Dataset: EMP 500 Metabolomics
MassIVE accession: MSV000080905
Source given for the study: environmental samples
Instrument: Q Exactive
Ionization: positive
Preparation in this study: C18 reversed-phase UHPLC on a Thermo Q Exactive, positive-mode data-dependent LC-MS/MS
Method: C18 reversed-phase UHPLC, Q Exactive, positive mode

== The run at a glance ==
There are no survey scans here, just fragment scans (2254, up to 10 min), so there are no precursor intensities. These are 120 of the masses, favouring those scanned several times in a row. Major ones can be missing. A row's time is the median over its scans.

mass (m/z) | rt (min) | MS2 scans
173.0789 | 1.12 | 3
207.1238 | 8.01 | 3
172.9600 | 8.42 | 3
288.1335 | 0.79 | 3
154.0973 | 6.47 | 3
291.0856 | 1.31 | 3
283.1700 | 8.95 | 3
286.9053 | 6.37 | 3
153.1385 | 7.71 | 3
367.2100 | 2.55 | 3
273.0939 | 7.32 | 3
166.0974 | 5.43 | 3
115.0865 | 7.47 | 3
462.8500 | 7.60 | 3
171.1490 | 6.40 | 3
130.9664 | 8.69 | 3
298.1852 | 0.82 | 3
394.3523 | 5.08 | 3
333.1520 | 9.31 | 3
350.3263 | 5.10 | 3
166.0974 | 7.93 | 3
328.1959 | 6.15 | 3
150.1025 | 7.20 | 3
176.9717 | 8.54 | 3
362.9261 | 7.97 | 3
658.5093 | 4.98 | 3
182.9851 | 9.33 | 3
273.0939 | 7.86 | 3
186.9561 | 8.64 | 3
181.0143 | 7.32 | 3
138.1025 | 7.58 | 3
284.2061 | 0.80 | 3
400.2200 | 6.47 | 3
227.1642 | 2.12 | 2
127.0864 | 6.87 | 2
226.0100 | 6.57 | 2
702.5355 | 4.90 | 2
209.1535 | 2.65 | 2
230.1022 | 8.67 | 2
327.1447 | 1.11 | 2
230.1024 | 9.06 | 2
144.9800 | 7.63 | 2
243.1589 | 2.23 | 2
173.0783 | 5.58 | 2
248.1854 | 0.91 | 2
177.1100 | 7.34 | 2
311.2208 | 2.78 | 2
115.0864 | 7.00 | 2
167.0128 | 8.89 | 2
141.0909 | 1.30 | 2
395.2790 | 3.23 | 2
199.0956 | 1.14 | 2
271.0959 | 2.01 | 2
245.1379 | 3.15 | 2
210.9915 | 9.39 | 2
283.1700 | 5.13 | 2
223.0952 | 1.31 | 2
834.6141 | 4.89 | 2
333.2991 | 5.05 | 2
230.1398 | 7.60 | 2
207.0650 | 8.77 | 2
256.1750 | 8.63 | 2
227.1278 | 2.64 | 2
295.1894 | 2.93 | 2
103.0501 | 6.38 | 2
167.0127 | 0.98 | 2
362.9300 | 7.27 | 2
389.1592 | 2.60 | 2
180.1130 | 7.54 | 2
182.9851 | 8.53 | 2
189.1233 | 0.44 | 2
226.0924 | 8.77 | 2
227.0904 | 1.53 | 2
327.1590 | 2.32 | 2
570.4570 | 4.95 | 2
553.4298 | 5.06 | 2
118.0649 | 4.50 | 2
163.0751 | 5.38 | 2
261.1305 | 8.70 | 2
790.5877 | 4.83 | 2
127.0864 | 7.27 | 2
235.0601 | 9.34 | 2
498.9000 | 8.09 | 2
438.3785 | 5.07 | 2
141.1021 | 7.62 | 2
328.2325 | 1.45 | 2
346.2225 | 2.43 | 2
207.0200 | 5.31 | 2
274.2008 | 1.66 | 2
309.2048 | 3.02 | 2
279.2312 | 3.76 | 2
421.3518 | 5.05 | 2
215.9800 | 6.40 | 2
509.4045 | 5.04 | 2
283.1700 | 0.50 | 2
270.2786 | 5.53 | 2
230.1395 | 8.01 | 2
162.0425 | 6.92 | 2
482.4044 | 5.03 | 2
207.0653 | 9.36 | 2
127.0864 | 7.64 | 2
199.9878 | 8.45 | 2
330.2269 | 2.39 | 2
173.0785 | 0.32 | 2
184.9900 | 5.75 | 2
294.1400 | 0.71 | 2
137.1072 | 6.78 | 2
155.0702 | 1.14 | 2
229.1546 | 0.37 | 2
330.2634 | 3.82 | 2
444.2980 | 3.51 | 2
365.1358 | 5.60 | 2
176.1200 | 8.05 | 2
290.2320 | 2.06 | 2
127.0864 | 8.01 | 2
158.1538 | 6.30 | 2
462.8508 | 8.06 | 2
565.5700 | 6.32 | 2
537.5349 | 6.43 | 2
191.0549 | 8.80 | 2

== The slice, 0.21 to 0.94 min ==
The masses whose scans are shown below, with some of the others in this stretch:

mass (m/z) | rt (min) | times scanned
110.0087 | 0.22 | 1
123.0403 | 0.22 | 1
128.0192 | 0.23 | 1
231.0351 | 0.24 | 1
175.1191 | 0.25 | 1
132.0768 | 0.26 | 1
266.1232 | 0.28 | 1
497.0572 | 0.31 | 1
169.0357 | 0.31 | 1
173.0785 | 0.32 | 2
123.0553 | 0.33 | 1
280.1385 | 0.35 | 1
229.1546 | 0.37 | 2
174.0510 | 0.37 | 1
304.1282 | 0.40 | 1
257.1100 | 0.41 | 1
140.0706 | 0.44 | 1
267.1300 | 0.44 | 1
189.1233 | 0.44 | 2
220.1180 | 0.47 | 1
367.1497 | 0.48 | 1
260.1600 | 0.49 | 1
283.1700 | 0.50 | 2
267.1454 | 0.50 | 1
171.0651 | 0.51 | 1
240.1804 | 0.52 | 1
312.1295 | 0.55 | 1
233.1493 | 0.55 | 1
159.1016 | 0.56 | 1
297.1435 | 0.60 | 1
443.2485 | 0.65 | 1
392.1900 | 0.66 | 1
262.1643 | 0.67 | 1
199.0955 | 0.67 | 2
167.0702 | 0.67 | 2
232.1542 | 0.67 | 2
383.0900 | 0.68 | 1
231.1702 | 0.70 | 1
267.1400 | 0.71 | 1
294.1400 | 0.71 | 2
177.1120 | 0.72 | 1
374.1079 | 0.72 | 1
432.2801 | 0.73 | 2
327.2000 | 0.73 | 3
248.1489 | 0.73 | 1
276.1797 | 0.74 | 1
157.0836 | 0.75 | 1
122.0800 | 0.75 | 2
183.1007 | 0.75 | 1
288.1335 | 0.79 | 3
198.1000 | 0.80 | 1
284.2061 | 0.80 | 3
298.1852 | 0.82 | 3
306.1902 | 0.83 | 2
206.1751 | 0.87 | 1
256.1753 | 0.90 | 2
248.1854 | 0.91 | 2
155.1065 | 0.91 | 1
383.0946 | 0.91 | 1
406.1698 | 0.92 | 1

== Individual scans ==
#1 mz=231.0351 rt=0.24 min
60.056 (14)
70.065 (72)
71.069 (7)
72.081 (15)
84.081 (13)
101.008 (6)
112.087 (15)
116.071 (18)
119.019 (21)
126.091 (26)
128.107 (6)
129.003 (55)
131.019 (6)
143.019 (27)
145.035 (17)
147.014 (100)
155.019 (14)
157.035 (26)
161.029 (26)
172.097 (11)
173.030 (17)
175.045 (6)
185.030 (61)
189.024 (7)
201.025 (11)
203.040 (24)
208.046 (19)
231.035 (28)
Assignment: Mass differences fit CO to 203.040, CH2O2 to 185.030, C2H2O3 to 157.035, C3H2O3 to 145.035.

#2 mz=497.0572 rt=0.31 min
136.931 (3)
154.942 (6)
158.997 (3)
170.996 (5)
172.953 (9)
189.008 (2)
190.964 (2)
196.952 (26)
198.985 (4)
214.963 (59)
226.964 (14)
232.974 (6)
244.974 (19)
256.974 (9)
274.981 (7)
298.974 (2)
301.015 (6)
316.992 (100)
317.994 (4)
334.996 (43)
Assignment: Reads as inorganic or metal-containing ion.

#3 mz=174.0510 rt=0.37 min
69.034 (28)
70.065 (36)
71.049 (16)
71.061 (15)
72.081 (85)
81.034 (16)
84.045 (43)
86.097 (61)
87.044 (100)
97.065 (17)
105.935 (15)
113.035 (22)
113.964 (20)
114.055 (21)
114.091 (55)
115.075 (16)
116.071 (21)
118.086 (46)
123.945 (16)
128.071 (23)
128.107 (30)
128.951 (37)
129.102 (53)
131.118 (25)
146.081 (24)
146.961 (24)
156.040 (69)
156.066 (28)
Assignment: Tentative composition C5H8N3O4+.

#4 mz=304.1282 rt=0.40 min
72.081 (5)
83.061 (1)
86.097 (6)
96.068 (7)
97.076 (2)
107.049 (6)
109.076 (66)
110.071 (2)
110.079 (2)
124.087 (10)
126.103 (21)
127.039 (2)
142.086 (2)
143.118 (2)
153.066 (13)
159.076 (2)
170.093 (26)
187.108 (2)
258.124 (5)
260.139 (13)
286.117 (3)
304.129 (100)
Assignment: Ion C15H18N3O4+, likely [M+H]+ of C15H17N3O4; structure open. Class: Carboxylic acids and derivatives.
Assigned peaks: 304.129: C15H18N3O4+ (precursor) | 286.117: C15H16N3O3+ (loss of H2O) | 260.139: C14H18N3O2+ (loss of CO2) | 258.124: C14H16N3O2+ (loss of CH2O2) | 170.093: C7H12N3O2+ | 153.066: C7H9N2O2+ | 126.103: C6H12N3+ | 124.087: C6H10N3+ | 109.076: C6H9N2+ | 107.049: C7H7O+ | 86.097: C5H12N+ | 72.081: C4H10N+
Ranked candidates for C15H17N3O4 [M+H]+: Cn1cncc1CC(NC(=O)Cc1ccc(O)cc1)C(=O)O (in silico), p=0.19 | something else, p=0.81

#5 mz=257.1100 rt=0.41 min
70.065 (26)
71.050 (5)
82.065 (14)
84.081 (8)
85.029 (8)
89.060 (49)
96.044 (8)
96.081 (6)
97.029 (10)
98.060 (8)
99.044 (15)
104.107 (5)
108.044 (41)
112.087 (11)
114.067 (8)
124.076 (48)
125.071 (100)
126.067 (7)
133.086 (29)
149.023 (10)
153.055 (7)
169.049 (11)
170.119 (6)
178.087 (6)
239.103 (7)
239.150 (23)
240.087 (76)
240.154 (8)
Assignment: By mass alone: 133.086 C6H13O3+, 104.107 C5H14NO+, 99.044 C5H7O2+, 98.060 C5H8NO+, 96.081 C6H10N+, 89.060 C4H9O2+, 85.029 C4H5O2+, 84.081 C5H10N+, 82.065 C5H8N+, 71.050 C4H7O+, 70.065 C4H8N+. Often a marker: 133.086 (polyethylene glycol unit), 89.060 (polyethylene glycol unit), 70.065 (proline immonium); isomers are possible.

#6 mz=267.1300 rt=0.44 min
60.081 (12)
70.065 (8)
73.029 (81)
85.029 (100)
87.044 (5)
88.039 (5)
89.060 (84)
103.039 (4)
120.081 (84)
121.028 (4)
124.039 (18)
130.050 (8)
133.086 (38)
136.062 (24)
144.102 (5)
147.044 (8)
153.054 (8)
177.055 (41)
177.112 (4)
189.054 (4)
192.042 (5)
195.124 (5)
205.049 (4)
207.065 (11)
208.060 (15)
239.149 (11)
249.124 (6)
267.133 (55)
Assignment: By mass alone: 136.062 C5H6N5+, 133.086 C6H13O3+, 130.050 C5H8NO3+, 89.060 C4H9O2+, 88.039 C3H6NO2+, 85.029 C4H5O2+, 73.029 C3H5O2+, 70.065 C4H8N+, 60.081 C3H10N+. Often a marker: 136.062 (protonated adenine), 133.086 (polyethylene glycol unit), 89.060 (polyethylene glycol unit); isomers are possible. Tentative formulas, best first: C8H19N4O6+, score 0.21.

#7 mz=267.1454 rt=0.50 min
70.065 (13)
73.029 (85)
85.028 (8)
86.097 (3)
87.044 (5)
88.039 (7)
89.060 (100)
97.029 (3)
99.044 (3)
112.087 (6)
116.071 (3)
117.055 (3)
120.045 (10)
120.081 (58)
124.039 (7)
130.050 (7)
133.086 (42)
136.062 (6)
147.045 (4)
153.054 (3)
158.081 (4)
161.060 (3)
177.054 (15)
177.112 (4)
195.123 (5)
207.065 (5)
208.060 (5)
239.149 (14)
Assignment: By mass alone: 133.086 C6H13O3+, 130.050 C5H8NO3+, 124.039 C6H6NO2+, 120.081 C8H10N+, 112.087 C5H10N3+, 89.060 C4H9O2+, 88.039 C3H6NO2+, 87.044 C4H7O2+, 73.029 C3H5O2+, 70.065 C4H8N+. Often a marker: 133.086 (polyethylene glycol unit), 120.081 (phenylalanine immonium), 89.060 (polyethylene glycol unit); isomers are possible. Tentative formulas, best first: C12H19N4O3+, score 0.26.

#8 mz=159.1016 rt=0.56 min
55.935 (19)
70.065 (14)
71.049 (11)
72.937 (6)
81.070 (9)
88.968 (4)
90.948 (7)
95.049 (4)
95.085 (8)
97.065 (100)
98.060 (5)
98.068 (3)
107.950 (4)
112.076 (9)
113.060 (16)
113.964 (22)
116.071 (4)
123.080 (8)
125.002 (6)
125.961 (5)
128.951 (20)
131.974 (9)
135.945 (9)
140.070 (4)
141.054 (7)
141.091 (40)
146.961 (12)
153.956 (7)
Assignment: Mass differences fit H2O to 141.091, C2H6O to 113.060. By mass alone: 141.091 C8H13O2+, 113.060 C6H9O2+, 112.076 C6H10NO+, 98.060 C5H8NO+, 97.065 C6H9O+, 95.085 C7H11+, 81.070 C6H9+, 71.049 C4H7O+.

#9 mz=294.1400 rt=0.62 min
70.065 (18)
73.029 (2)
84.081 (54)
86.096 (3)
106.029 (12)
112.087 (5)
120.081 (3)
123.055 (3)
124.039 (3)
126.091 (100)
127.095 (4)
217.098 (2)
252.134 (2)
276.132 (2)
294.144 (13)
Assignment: By mass alone: 84.081 C5H10N+, 70.065 C4H8N+. Often a marker: 84.081 (lysine or pipecolate immonium), 70.065 (proline immonium); isomers are possible.

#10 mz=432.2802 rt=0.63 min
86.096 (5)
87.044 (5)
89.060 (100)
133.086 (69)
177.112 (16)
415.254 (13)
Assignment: [M+NH4]+ of C18H38O10, probably Nonaethylene glycol, OCCOCCOCCOCCOCCOCCOCCOCCOCCO. Class: Organooxygen compounds.
Assigned peaks: 415.254: C18H39O10+ (loss of NH3) | 177.112: C8H17O4+ (*CCOCCOCCOCCO) | 133.086: C6H13O3+ (*CCOCCOCCO) | 89.060: C4H9O2+ (*CCOCCO) | 87.044: C4H7O2+
Ranked candidates for C18H38O10 [M+NH4]+: Nonaethylene glycol, OCCOCCOCCOCCOCCOCCOCCOCCOCCO, p=0.88 | something else, p=0.12

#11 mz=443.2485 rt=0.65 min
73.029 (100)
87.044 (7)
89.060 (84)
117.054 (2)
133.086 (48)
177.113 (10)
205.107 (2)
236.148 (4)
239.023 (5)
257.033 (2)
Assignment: Ion C19H39O11+, likely [M+H]+ of C19H38O11; structure open.
Assigned peaks: 177.113: C8H17O4+ | 133.086: C6H13O3+ | 89.060: C4H9O2+ | 87.044: C4H7O2+ | 73.029: C3H5O2+
Ranked candidates for C19H38O11 [M+H]+: O=COCCOCCOCCOCCOCCOCCOCCOCCOCCO (in silico), p=0.17 | O=C(O)CCOCCOCCOCCOCCOCCOCCOCCOCCO, p=0.05 | something else, p=0.78

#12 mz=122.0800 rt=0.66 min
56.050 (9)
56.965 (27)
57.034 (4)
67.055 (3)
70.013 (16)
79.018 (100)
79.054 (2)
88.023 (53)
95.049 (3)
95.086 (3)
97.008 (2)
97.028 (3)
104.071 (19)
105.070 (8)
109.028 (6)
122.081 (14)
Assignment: Mass differences fit H2O to 104.071. By mass alone: 104.071 C4H10NO2+, 56.050 C3H6N+.

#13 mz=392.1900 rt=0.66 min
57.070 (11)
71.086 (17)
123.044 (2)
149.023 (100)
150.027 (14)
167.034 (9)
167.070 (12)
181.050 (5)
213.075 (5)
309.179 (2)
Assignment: By mass alone: 71.086 C5H11+, 57.070 C4H9+.

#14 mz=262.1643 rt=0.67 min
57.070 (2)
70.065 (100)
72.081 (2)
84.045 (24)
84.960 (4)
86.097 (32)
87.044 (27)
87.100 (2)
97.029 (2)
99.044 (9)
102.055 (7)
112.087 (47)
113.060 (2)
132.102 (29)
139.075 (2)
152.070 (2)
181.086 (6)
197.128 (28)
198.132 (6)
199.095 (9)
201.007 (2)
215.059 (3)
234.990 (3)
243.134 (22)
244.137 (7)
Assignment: Tentative composition C12H24NO5+. A better scan would help confirm this.
Assigned peaks: 199.095: C10H15O4+ | 181.086: C10H13O3+ | 99.044: C5H7O2+ | 87.044: C4H7O2+

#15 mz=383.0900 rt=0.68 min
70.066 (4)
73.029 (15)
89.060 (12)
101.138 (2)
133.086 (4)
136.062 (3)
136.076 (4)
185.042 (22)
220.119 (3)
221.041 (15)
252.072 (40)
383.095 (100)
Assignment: Tentative formulas, best first: C16H19N2O7S+, score 0.63; C10H20N2NaO12+, score 0.08. Top candidate: [M+H]+ of C16H18N2O7S. Under C16H19N2O7S+: peaks explained: 185.042 C12H9S+, 136.076 C8H10NO+, 133.086 C6H13O3+, 89.060 C4H9O2+, 73.029 C3H5O2+, 70.066 C4H8N+.

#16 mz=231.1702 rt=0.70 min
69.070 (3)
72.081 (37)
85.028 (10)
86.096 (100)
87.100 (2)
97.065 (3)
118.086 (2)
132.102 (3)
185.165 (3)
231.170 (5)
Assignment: [M+H]+ of C11H22N2O3; a weak lead is H-Ile-Val-OH, CCC(C)C(N)C(=O)NC(C(=O)O)C(C)C or something close to it.
Assigned peaks: 231.170: C11H23N2O3+ (precursor) | 86.096: C5H12N+ | 85.028: C4H5O2+ | 72.081: C4H10N+

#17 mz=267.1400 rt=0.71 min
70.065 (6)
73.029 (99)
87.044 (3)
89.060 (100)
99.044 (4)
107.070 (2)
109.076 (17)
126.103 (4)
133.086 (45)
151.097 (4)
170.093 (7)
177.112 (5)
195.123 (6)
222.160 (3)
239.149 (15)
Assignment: By mass alone: 89.060 C4H9O2+, 73.029 C3H5O2+. Often a marker: 89.060 (polyethylene glycol unit); isomers are possible.

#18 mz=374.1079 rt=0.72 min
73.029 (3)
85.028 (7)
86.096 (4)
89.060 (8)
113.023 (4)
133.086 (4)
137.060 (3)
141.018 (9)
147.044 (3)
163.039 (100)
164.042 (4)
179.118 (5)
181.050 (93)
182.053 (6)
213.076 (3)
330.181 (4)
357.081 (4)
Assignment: [M+NH4]+ of C15H16O10; a weak lead is O=C(O)C=Cc1ccc(O)c(OC2OC(C(=O)O)C(O)C(O)C2O)c1 or something close to it.
Assigned peaks: 357.081: C15H17O10+ (loss of NH3) | 181.050: C9H9O4+ | 163.039: C9H7O3+ | 141.018: C6H5O4+ | 89.060: C4H9O2+ | 85.028: C4H5O2+

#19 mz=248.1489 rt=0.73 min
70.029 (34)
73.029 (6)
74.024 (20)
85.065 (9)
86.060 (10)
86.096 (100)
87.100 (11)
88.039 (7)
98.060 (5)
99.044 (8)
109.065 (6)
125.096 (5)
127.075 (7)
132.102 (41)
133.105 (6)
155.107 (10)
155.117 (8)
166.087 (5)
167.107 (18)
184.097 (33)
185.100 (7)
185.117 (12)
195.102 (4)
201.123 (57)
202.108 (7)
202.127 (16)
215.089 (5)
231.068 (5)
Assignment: Ion C11H22NO5+, likely [M+H]+ of C11H21NO5; structure open.
Assigned peaks: 202.108: C9H16NO4+ (loss of C2H6O) | 195.102: C11H15O3+ (loss of 2 H2O + NH3) | 185.117: C10H17O3+ (loss of CH5NO2) | 184.097: C9H14NO3+ | 167.107: C10H15O2+ | 166.087: C9H12NO2+ | 155.107: C9H15O2+ (loss of C2H7NO3) | 132.102: C6H14NO2+ | 127.075: C7H11O2+ | 125.096: C8H13O+ | 109.065: C7H9O+ | 99.044: C5H7O2+ | 98.060: C5H8NO+ | 88.039: C3H6NO2+ | 86.096: C5H12N+ | 86.060: C4H8NO+ | 85.065: C5H9O+ | 74.024: C2H4NO2+ | 73.029: C3H5O2+ | 70.029: C3H4NO+

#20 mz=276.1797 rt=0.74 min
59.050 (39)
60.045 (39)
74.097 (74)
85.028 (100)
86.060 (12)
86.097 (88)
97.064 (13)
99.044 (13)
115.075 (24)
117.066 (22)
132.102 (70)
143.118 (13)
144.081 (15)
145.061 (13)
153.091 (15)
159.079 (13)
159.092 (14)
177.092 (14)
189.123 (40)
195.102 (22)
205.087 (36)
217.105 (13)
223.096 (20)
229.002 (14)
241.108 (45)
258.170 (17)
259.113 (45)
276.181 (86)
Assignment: Tentative composition C13H26NO5+. A better scan would help confirm this.
Assigned peaks: 276.181: C13H26NO5+ (precursor) | 258.170: C13H24NO4+ (loss of H2O) | 195.102: C11H15O3+ | 144.081: C10H10N+ | 132.102: C6H14NO2+ | 115.075: C6H11O2+ | 99.044: C5H7O2+ | 97.064: C6H9O+ | 86.097: C5H12N+ | 86.060: C4H8NO+ | 85.028: C4H5O2+ | 74.097: C4H12N+ | 60.045: C2H6NO+ | 59.050: C3H7O+

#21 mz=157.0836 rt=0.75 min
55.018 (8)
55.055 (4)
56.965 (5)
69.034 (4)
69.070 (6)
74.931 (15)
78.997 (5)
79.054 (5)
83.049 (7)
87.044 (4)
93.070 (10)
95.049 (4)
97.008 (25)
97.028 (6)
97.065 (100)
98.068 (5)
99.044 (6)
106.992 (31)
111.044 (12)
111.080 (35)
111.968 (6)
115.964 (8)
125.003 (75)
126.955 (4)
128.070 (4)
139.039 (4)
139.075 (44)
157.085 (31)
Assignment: Tentative composition C6H14NaO3+. A better scan would help confirm this.

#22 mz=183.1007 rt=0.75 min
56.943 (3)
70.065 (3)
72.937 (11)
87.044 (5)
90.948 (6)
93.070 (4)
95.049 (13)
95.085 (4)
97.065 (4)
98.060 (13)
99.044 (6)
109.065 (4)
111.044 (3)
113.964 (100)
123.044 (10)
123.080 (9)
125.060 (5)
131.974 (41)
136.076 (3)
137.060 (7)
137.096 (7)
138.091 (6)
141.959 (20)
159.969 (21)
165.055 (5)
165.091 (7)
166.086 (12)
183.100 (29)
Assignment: Ion C10H15O3+, likely [M+H]+ of C10H14O3; structure open. Some main peaks are unassigned, so the spectrum may be mixed.

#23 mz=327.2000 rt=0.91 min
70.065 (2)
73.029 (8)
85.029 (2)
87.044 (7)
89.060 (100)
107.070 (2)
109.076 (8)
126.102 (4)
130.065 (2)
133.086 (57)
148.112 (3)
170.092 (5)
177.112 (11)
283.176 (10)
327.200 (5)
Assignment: [M+H]+ of C14H30O8, probably heptaethylene glycol, OCCOCCOCCOCCOCCOCCOCCO. Class: Organooxygen compounds.
Assigned peaks: 327.200: C14H31O8+ (precursor) | 283.176: C12H27O7+ (loss of C2H4O) | 177.112: C8H17O4+ (*CCOCCOCCOCCO) | 133.086: C6H13O3+ (*CCOCCOCCO) | 89.060: C4H9O2+ (*CCOCCO) | 87.044: C4H7O2+ | 73.029: C3H5O2+
Ranked candidates for C14H30O8 [M+H]+: heptaethylene glycol, OCCOCCOCCOCCOCCOCCOCCO, p=0.73 | something else, p=0.27

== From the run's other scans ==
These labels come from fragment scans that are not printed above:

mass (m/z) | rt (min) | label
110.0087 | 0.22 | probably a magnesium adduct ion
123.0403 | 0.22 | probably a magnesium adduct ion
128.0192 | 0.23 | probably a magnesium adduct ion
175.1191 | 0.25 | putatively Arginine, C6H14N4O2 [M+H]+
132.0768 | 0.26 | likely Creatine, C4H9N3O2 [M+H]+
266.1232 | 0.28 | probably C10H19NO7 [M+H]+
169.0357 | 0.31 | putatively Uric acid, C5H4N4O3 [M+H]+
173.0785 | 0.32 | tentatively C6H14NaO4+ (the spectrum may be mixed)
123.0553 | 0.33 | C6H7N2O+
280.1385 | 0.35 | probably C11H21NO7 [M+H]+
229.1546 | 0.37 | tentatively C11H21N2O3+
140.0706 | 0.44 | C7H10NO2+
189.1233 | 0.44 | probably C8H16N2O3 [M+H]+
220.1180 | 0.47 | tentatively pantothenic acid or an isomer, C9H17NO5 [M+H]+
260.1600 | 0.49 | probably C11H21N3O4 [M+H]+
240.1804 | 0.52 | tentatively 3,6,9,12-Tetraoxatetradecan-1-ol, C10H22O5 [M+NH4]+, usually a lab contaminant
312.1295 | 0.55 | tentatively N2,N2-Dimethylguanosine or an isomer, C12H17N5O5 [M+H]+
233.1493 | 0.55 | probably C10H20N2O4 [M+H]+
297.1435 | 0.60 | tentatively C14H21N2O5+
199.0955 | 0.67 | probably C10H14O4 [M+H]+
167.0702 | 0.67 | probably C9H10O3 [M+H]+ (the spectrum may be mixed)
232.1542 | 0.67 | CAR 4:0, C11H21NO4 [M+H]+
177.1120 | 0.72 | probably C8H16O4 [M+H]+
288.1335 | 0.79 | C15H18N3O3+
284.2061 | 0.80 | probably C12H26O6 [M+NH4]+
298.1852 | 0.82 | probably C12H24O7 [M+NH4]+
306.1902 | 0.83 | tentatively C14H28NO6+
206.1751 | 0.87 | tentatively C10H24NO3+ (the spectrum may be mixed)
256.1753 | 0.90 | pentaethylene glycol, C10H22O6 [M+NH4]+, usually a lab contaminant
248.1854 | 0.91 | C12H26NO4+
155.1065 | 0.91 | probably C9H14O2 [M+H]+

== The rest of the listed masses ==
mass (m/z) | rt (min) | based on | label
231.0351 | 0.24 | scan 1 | unknown
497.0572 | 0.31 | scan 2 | probably an inorganic or metal-containing ion
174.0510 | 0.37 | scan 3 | tentatively C5H8N3O4+
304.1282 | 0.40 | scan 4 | probably C15H17N3O4 [M+H]+
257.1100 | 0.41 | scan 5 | unknown
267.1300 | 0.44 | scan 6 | unknown
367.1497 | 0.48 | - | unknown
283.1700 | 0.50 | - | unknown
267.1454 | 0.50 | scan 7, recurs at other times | unknown (perhaps background, or a peak's tail)
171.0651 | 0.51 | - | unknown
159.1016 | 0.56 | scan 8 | unknown
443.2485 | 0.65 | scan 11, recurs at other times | probably C19H38O11 [M+H]+ (perhaps background, or a peak's tail)
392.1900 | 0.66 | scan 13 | unknown
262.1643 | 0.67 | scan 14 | tentatively C12H24NO5+
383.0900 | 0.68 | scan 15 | unknown
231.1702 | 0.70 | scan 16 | tentatively H-Ile-Val-OH or an isomer, C11H22N2O3 [M+H]+
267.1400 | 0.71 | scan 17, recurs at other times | unknown (perhaps background, or a peak's tail)
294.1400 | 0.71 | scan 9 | unknown
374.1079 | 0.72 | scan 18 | tentatively O=C(O)C=Cc1ccc(O)c(OC2OC(C(=O)O)C(O)C(O)C2O)c1 or an isomer, C15H16O10 [M+NH4]+
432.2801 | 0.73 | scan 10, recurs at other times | likely Nonaethylene glycol, C18H38O10 [M+NH4]+, usually a lab contaminant (perhaps background, or a peak's tail)
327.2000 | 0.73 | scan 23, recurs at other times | likely heptaethylene glycol, C14H30O8 [M+H]+, usually a lab contaminant (perhaps background, or a peak's tail)
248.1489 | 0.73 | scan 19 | probably C11H21NO5 [M+H]+
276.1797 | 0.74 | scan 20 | tentatively C13H26NO5+
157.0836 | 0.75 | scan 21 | tentatively C6H14NaO3+
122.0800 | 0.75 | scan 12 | unknown
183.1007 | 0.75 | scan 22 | probably C10H14O3 [M+H]+ (the spectrum may be mixed)
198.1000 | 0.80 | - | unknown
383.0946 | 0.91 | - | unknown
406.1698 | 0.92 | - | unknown